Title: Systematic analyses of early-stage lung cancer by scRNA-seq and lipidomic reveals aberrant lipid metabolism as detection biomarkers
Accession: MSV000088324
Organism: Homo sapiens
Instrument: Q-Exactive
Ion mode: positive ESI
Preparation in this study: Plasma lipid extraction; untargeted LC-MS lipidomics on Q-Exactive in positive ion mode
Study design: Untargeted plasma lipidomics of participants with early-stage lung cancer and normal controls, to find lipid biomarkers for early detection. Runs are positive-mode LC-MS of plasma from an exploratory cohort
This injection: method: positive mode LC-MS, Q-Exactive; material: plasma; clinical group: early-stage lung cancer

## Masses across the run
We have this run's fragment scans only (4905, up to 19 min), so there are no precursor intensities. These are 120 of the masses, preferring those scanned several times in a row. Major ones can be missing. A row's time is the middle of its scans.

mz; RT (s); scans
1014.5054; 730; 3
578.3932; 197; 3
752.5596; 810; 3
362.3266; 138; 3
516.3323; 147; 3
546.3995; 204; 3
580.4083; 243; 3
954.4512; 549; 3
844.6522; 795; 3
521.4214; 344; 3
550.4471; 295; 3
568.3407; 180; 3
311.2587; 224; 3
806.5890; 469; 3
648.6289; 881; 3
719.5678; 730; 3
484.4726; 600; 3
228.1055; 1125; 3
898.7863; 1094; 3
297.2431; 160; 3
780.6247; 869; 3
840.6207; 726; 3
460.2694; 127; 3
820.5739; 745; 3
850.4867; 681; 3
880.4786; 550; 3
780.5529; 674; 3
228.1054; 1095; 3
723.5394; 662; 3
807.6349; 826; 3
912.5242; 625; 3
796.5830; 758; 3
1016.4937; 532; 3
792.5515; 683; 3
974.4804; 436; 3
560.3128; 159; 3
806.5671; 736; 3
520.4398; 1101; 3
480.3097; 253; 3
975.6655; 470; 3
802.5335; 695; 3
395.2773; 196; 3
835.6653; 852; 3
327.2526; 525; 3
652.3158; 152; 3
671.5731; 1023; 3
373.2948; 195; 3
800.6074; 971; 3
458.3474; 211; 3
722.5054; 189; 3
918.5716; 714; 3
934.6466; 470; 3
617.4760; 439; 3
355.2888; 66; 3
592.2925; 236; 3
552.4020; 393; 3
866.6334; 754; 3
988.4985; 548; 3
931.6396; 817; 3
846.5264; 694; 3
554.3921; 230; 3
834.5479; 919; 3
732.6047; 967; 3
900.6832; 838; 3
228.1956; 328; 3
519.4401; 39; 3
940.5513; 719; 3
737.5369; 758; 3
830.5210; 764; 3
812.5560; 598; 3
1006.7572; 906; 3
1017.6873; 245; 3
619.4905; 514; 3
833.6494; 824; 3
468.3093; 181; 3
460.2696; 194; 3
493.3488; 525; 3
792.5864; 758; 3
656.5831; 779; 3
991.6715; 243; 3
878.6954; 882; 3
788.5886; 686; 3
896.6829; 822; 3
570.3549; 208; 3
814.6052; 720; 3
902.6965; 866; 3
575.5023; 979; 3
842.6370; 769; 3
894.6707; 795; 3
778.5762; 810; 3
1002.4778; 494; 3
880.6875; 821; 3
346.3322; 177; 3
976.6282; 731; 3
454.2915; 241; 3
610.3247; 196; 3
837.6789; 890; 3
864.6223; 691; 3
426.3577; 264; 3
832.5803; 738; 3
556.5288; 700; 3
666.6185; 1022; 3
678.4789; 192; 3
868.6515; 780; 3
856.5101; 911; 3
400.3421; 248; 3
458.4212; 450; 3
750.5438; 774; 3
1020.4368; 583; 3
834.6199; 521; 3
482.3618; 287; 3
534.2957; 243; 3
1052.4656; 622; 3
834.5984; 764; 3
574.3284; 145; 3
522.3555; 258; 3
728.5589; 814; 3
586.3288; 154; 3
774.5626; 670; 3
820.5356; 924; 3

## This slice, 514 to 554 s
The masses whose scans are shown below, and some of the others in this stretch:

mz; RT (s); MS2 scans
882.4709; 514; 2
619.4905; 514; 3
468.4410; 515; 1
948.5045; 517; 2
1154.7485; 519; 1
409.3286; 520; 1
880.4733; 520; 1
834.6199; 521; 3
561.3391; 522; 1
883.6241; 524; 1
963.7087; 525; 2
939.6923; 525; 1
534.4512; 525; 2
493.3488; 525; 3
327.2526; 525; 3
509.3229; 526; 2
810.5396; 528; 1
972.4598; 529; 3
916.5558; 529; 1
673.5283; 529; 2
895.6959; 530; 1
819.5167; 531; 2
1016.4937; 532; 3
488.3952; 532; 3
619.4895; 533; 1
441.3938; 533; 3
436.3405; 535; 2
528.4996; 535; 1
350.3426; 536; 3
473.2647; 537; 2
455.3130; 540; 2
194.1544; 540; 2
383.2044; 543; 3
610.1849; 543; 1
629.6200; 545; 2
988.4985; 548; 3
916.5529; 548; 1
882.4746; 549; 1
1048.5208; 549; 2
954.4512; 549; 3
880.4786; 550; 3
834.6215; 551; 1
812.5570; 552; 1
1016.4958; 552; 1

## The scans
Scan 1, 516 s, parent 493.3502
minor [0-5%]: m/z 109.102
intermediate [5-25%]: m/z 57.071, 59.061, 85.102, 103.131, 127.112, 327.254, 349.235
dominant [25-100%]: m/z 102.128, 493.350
The ion is C27H50NaO6+. Much of the strong signal is not assigned to this ion.

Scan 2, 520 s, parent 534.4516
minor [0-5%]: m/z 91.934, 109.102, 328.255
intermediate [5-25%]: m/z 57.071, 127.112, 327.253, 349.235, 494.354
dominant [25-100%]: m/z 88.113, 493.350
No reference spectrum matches. Formula: undetermined. Fragments with one fitting formula: 88.113 C5H14N+, 57.071 C4H9+.

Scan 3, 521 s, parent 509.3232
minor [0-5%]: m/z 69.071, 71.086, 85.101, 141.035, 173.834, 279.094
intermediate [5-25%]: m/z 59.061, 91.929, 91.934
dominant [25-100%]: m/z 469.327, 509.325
Ion formula probably C27H50KO6+. Another ion of the same compound would help confirm this.

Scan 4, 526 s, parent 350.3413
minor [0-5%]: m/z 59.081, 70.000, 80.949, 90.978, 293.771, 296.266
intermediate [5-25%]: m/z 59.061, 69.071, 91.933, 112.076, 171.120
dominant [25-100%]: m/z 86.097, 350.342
C23H44NO+; most likely C23H43NO as [M+H]+. No structure assigned. Class: Piperidines.
Fragment ions:
  m/z 350.342 C23H44NO+ (precursor)
  m/z 112.076 C6H10NO+
  m/z 86.097 C5H12N+
  m/z 69.071 C5H9+

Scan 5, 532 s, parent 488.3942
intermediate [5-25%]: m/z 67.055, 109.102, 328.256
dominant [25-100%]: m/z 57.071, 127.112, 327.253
Ion formula probably C27H54NO6+.
Fragment ions:
  m/z 327.253 C19H35O4+
  m/z 127.112 C8H15O+
  m/z 109.102 C8H13+
  m/z 67.055 C5H7+
  m/z 57.071 C4H9+

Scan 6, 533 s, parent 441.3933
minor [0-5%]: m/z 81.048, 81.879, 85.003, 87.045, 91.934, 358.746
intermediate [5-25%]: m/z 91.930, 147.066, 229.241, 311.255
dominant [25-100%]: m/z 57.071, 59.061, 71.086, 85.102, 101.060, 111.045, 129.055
C27H53O4+; most likely C27H52O4 as [M+H]+. No structure assigned.
Fragment ions:
  m/z 147.066 C6H11O4+
  m/z 129.055 C6H9O3+
  m/z 111.045 C6H7O2+
  m/z 101.060 C5H9O2+
  m/z 87.045 C4H7O2+
  m/z 85.102 C6H13+
  m/z 71.086 C5H11+
  m/z 57.071 C4H9+
Possible structures for C27H52O4 [M+H]+ (probability):
  14% CCCCCCCCCCCCCOC(=O)CCCCC(=O)OCCCCCCCC (in silico)
  86% none of these

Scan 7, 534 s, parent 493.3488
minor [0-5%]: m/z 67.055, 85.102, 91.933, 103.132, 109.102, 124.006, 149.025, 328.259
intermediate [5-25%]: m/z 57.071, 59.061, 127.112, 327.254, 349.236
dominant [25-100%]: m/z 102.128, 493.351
The ion is C27H50NaO6+.
Fragment ions:
  m/z 493.351 C27H50NaO6+ (precursor)
  m/z 349.236 C19H34NaO4+
  m/z 127.112 C8H15O+
  m/z 109.102 C8H13+
  m/z 85.102 C6H13+
  m/z 67.055 C5H7+
  m/z 57.071 C4H9+

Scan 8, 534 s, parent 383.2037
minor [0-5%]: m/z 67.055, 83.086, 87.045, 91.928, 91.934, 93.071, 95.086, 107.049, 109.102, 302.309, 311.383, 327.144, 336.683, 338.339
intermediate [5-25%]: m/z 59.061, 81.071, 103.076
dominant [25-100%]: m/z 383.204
[M+Na]+ of C18H32O7, probably Tributyl citrate, CCCCOC(=O)CC(O)(CC(=O)OCCCC)C(=O)OCCCC. A better scan would help confirm this.
Fragment ions:
  m/z 383.204 C18H32NaO7+ (precursor)
  m/z 327.144 C14H24NaO7+ (C4H8 lost)
  m/z 109.102 C8H13+
  m/z 107.049 C7H7O+
  m/z 103.076 C5H11O2+ (*C(=O)OCCCC)
  m/z 95.086 C7H11+
  m/z 93.071 C7H9+
  m/z 87.045 C4H7O2+
  m/z 83.086 C6H11+
  m/z 81.071 C6H9+
  m/z 67.055 C5H7+
Possible structures for C18H32O7 [M+Na]+ (probability):
  72% Tributyl citrate, CCCCOC(=O)CC(O)(CC(=O)OCCCC)C(=O)OCCCC
  28% none of these

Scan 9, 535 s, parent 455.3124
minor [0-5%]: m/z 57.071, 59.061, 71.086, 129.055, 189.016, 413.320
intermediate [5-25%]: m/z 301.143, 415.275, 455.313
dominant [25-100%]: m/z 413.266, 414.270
Ion formula probably C27H44NaO4+.
Fragment ions:
  m/z 455.313 C27H44NaO4+ (precursor)
  m/z 413.266 C24H38NaO4+ (C3H6 lost)
  m/z 301.143 C16H22NaO4+
  m/z 71.086 C5H11+
Possible structures for C27H44O4 [M+Na]+ (probability):
  29% 1-O-hexadecyl 2-O-propan-2-yl benzene-1,2-dicarboxylate, CCCCCCCCCCCCCCCCOC(=O)c1ccccc1C(=O)OC(C)C
  71% none of these

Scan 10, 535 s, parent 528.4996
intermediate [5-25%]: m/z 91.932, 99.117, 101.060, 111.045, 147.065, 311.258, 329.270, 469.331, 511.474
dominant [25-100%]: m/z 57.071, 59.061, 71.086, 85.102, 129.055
C32H66NO4+; most likely C32H62O4 as [M+NH4]+. No structure assigned.
Fragment ions:
  m/z 511.474 C32H63O4+ (NH3 lost)
  m/z 329.270 C19H37O4+
  m/z 147.065 C6H11O4+
  m/z 129.055 C6H9O3+
  m/z 111.045 C6H7O2+
  m/z 101.060 C5H9O2+
  m/z 99.117 C7H15+
  m/z 85.102 C6H13+
  m/z 71.086 C5H11+
  m/z 57.071 C4H9+
Possible structures for C32H62O4 [M+NH4]+ (probability):
  16% bis(11-methyldodecyl) hexanedioate, CC(C)CCCCCCCCCCOC(=O)CCCCC(=O)OCCCCCCCCCCC(C)C
  12% ditridecyl hexanedioate, CCCCCCCCCCCCCOC(=O)CCCCC(=O)OCCCCCCCCCCCCC
  72% none of these

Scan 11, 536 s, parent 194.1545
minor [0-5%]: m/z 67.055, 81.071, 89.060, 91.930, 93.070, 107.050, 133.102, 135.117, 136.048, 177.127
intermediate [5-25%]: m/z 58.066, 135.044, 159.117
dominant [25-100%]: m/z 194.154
C12H20NO+; most likely C12H19NO as [M+H]+. No structure assigned.

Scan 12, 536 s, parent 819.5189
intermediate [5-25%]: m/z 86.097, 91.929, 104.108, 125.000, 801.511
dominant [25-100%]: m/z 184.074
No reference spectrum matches. Formula: undetermined. Precursor loses H2O to 801.511. Fragments with one fitting formula: 104.108 C5H14NO+, 86.097 C5H12N+.

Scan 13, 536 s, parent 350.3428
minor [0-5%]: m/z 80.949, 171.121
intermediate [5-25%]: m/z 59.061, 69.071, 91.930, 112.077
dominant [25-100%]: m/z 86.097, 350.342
C23H44NO+; most likely C23H43NO as [M+H]+. No structure assigned. Class: Piperidines.
Fragment ions:
  m/z 350.342 C23H44NO+ (precursor)
  m/z 112.077 C6H10NO+
  m/z 86.097 C5H12N+
  m/z 69.071 C5H9+

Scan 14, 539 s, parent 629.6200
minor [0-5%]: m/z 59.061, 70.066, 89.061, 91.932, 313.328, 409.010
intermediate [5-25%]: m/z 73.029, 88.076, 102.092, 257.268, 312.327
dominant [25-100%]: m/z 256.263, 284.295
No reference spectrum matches. Tentative formulas, best first: C38H81N2O4+, score 0.23. Fragments with one fitting formula: 88.076 C4H10NO+, 73.029 C3H5O2+.

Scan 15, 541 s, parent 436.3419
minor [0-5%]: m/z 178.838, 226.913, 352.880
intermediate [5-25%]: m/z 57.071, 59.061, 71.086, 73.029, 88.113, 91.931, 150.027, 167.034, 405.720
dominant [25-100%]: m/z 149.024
C26H46NO4+; most likely C26H42O4 as [M+NH4]+. No structure assigned.
Fragment ions:
  m/z 167.034 C8H7O4+
  m/z 149.024 C8H5O3+
  m/z 73.029 C3H5O2+
  m/z 71.086 C5H11+
  m/z 57.071 C4H9+
Possible structures for C26H42O4 [M+NH4]+ (probability):
  11% Dinonyl phthalate, CCCCCCCCCOC(=O)c1ccccc1C(=O)OCCCCCCCCC
  5% Octyl decyl phthalate, CCCCCCCCCCOC(=O)c1ccccc1C(=O)OCCCCCCCC
  4% 1-O-heptyl 2-O-undecyl benzene-1,2-dicarboxylate, CCCCCCCCCCCOC(=O)c1ccccc1C(=O)OCCCCCCC
  3% bis(2-ethylheptyl) benzene-1,2-dicarboxylate, CCCCCC(CC)COC(=O)c1ccccc1C(=O)OCC(CC)CCCCC
  77% none of these

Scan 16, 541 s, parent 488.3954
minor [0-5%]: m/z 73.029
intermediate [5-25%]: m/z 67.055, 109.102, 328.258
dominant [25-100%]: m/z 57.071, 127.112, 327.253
Ion formula probably C27H54NO6+.
Fragment ions:
  m/z 327.253 C19H35O4+
  m/z 127.112 C8H15O+
  m/z 109.102 C8H13+
  m/z 73.029 C3H5O2+
  m/z 67.055 C5H7+
  m/z 57.071 C4H9+

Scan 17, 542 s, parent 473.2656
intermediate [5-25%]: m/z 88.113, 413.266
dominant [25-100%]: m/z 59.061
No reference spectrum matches. Formula: undetermined. Fragments with one fitting formula: 88.113 C5H14N+, 59.061 C2H7N2+.

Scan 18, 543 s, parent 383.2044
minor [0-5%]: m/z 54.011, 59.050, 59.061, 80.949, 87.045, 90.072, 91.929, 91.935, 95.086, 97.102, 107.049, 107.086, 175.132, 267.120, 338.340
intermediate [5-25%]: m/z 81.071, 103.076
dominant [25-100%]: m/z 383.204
[M+Na]+ of C18H32O7, probably Tributyl citrate, CCCCOC(=O)CC(O)(CC(=O)OCCCC)C(=O)OCCCC. A better scan would help confirm this.
Fragment ions:
  m/z 383.204 C18H32NaO7+ (precursor)
  m/z 267.120 C12H20NaO5+
  m/z 107.086 C8H11+
  m/z 107.049 C7H7O+
  m/z 103.076 C5H11O2+ (*C(=O)OCCCC)
  m/z 97.102 C7H13+
  m/z 95.086 C7H11+
  m/z 87.045 C4H7O2+
  m/z 81.071 C6H9+
  m/z 59.050 C3H7O+
Possible structures for C18H32O7 [M+Na]+ (probability):
  74% Tributyl citrate, CCCCOC(=O)CC(O)(CC(=O)OCCCC)C(=O)OCCCC
  26% none of these

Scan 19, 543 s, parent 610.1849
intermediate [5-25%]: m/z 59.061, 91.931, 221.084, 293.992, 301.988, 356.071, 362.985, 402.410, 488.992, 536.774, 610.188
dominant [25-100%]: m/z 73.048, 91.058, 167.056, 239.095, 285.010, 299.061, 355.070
Likely siloxane background ion.

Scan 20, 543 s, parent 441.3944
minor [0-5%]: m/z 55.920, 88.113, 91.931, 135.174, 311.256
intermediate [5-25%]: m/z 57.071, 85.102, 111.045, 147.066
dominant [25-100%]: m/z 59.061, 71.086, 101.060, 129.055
C27H53O4+; most likely C27H52O4 as [M+H]+. No structure assigned.
Fragment ions:
  m/z 147.066 C6H11O4+
  m/z 129.055 C6H9O3+
  m/z 111.045 C6H7O2+
  m/z 101.060 C5H9O2+
  m/z 85.102 C6H13+
  m/z 71.086 C5H11+
  m/z 57.071 C4H9+
Possible structures for C27H52O4 [M+H]+ (probability):
  14% CCCCCCCCCCCCCOC(=O)CCCCC(=O)OCCCCCCCC (in silico)
  86% none of these

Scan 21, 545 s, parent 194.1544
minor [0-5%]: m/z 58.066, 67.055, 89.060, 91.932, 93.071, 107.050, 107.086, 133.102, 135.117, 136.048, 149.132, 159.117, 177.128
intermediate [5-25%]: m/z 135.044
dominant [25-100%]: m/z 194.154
C12H20NO+; most likely C12H19NO as [M+H]+. No structure assigned.

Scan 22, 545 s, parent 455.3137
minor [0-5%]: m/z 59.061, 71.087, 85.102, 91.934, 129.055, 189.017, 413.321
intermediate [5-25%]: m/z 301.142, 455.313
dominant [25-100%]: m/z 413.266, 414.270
Ion formula probably C27H44NaO4+.
Fragment ions:
  m/z 455.313 C27H44NaO4+ (precursor)
  m/z 413.266 C24H38NaO4+ (C3H6 lost)
  m/z 301.142 C16H22NaO4+
  m/z 189.017 C8H6NaO4+
  m/z 71.087 C5H11+
Possible structures for C27H44O4 [M+Na]+ (probability):
  29% 1-O-hexadecyl 2-O-propan-2-yl benzene-1,2-dicarboxylate, CCCCCCCCCCCCCCCCOC(=O)c1ccccc1C(=O)OC(C)C
  71% none of these

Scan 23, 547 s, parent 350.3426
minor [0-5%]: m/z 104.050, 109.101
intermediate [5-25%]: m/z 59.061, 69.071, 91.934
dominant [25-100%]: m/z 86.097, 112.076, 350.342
C23H44NO+; most likely C23H43NO as [M+H]+. No structure assigned.
Fragment ions:
  m/z 350.342 C23H44NO+ (precursor)
  m/z 112.076 C6H10NO+
  m/z 109.101 C8H13+
  m/z 86.097 C5H12N+
  m/z 69.071 C5H9+

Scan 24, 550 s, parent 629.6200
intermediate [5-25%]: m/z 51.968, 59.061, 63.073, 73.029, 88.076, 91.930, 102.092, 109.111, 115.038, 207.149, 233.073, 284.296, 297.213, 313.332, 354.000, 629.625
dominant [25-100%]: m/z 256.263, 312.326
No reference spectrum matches. Tentative formulas, best first: C38H81N2O4+, score 0.18. Fragments with one fitting formula: 88.076 C4H10NO+, 73.029 C3H5O2+, 59.061 C2H7N2+.

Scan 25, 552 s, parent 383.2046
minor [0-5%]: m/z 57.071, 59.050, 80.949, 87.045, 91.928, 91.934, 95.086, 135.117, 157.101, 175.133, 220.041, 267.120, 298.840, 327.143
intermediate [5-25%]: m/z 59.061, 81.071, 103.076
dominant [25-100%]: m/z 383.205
[M+Na]+ of C18H32O7, probably Tributyl citrate, CCCCOC(=O)CC(O)(CC(=O)OCCCC)C(=O)OCCCC. A better scan would help confirm this.
Fragment ions:
  m/z 383.205 C18H32NaO7+ (precursor)
  m/z 327.143 C14H24NaO7+ (C4H8 lost)
  m/z 267.120 C12H20NaO5+
  m/z 175.133 C9H19O3+
  m/z 157.101 C12H13+
  m/z 135.117 C10H15+
  m/z 103.076 C5H11O2+ (*C(=O)OCCCC)
  m/z 95.086 C7H11+
  m/z 87.045 C4H7O2+
  m/z 81.071 C6H9+
  m/z 59.050 C3H7O+
  m/z 57.071 C4H9+ (*CCCC)
Possible structures for C18H32O7 [M+Na]+ (probability):
  72% Tributyl citrate, CCCCOC(=O)CC(O)(CC(=O)OCCCC)C(=O)OCCCC
  28% none of these

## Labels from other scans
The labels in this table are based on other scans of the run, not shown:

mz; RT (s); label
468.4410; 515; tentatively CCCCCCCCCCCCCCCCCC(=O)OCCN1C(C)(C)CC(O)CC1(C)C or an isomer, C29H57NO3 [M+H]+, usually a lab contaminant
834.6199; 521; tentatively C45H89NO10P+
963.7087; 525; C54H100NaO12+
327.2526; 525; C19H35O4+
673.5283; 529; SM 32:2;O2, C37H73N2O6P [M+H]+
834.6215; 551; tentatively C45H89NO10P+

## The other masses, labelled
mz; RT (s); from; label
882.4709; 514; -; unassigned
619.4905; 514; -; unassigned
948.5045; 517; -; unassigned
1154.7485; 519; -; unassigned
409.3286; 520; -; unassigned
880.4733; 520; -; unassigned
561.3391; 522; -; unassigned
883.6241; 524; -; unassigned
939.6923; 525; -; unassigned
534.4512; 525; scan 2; unassigned
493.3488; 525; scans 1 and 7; probably C27H50NaO6+ (the spectrum may be mixed)
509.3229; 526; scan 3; tentatively C27H50KO6+
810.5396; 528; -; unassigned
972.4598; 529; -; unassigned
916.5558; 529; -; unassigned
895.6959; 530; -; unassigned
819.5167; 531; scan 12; unassigned
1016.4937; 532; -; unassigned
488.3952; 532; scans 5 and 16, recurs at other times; tentatively C27H54NO6+ (perhaps background, or a peak's tail)
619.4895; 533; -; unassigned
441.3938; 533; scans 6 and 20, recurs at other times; probably C27H52O4 [M+H]+ (perhaps background, or a peak's tail)
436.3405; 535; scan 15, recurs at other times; probably C26H42O4 [M+NH4]+ (perhaps background, or a peak's tail)
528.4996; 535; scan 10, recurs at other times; probably C32H62O4 [M+NH4]+ (perhaps background, or a peak's tail)
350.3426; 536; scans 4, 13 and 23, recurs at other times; probably C23H43NO [M+H]+ (perhaps background, or a peak's tail)
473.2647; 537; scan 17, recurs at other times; unassigned (perhaps background, or a peak's tail)
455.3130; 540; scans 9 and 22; tentatively C27H44NaO4+
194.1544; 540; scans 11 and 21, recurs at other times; probably C12H19NO [M+H]+ (perhaps background, or a peak's tail)
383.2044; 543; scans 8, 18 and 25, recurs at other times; likely Tributyl citrate, C18H32O7 [M+Na]+, usually a lab contaminant (perhaps background, or a peak's tail)
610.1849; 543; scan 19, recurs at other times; probably a siloxane background ion (perhaps background, or a peak's tail)
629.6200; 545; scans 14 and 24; unassigned
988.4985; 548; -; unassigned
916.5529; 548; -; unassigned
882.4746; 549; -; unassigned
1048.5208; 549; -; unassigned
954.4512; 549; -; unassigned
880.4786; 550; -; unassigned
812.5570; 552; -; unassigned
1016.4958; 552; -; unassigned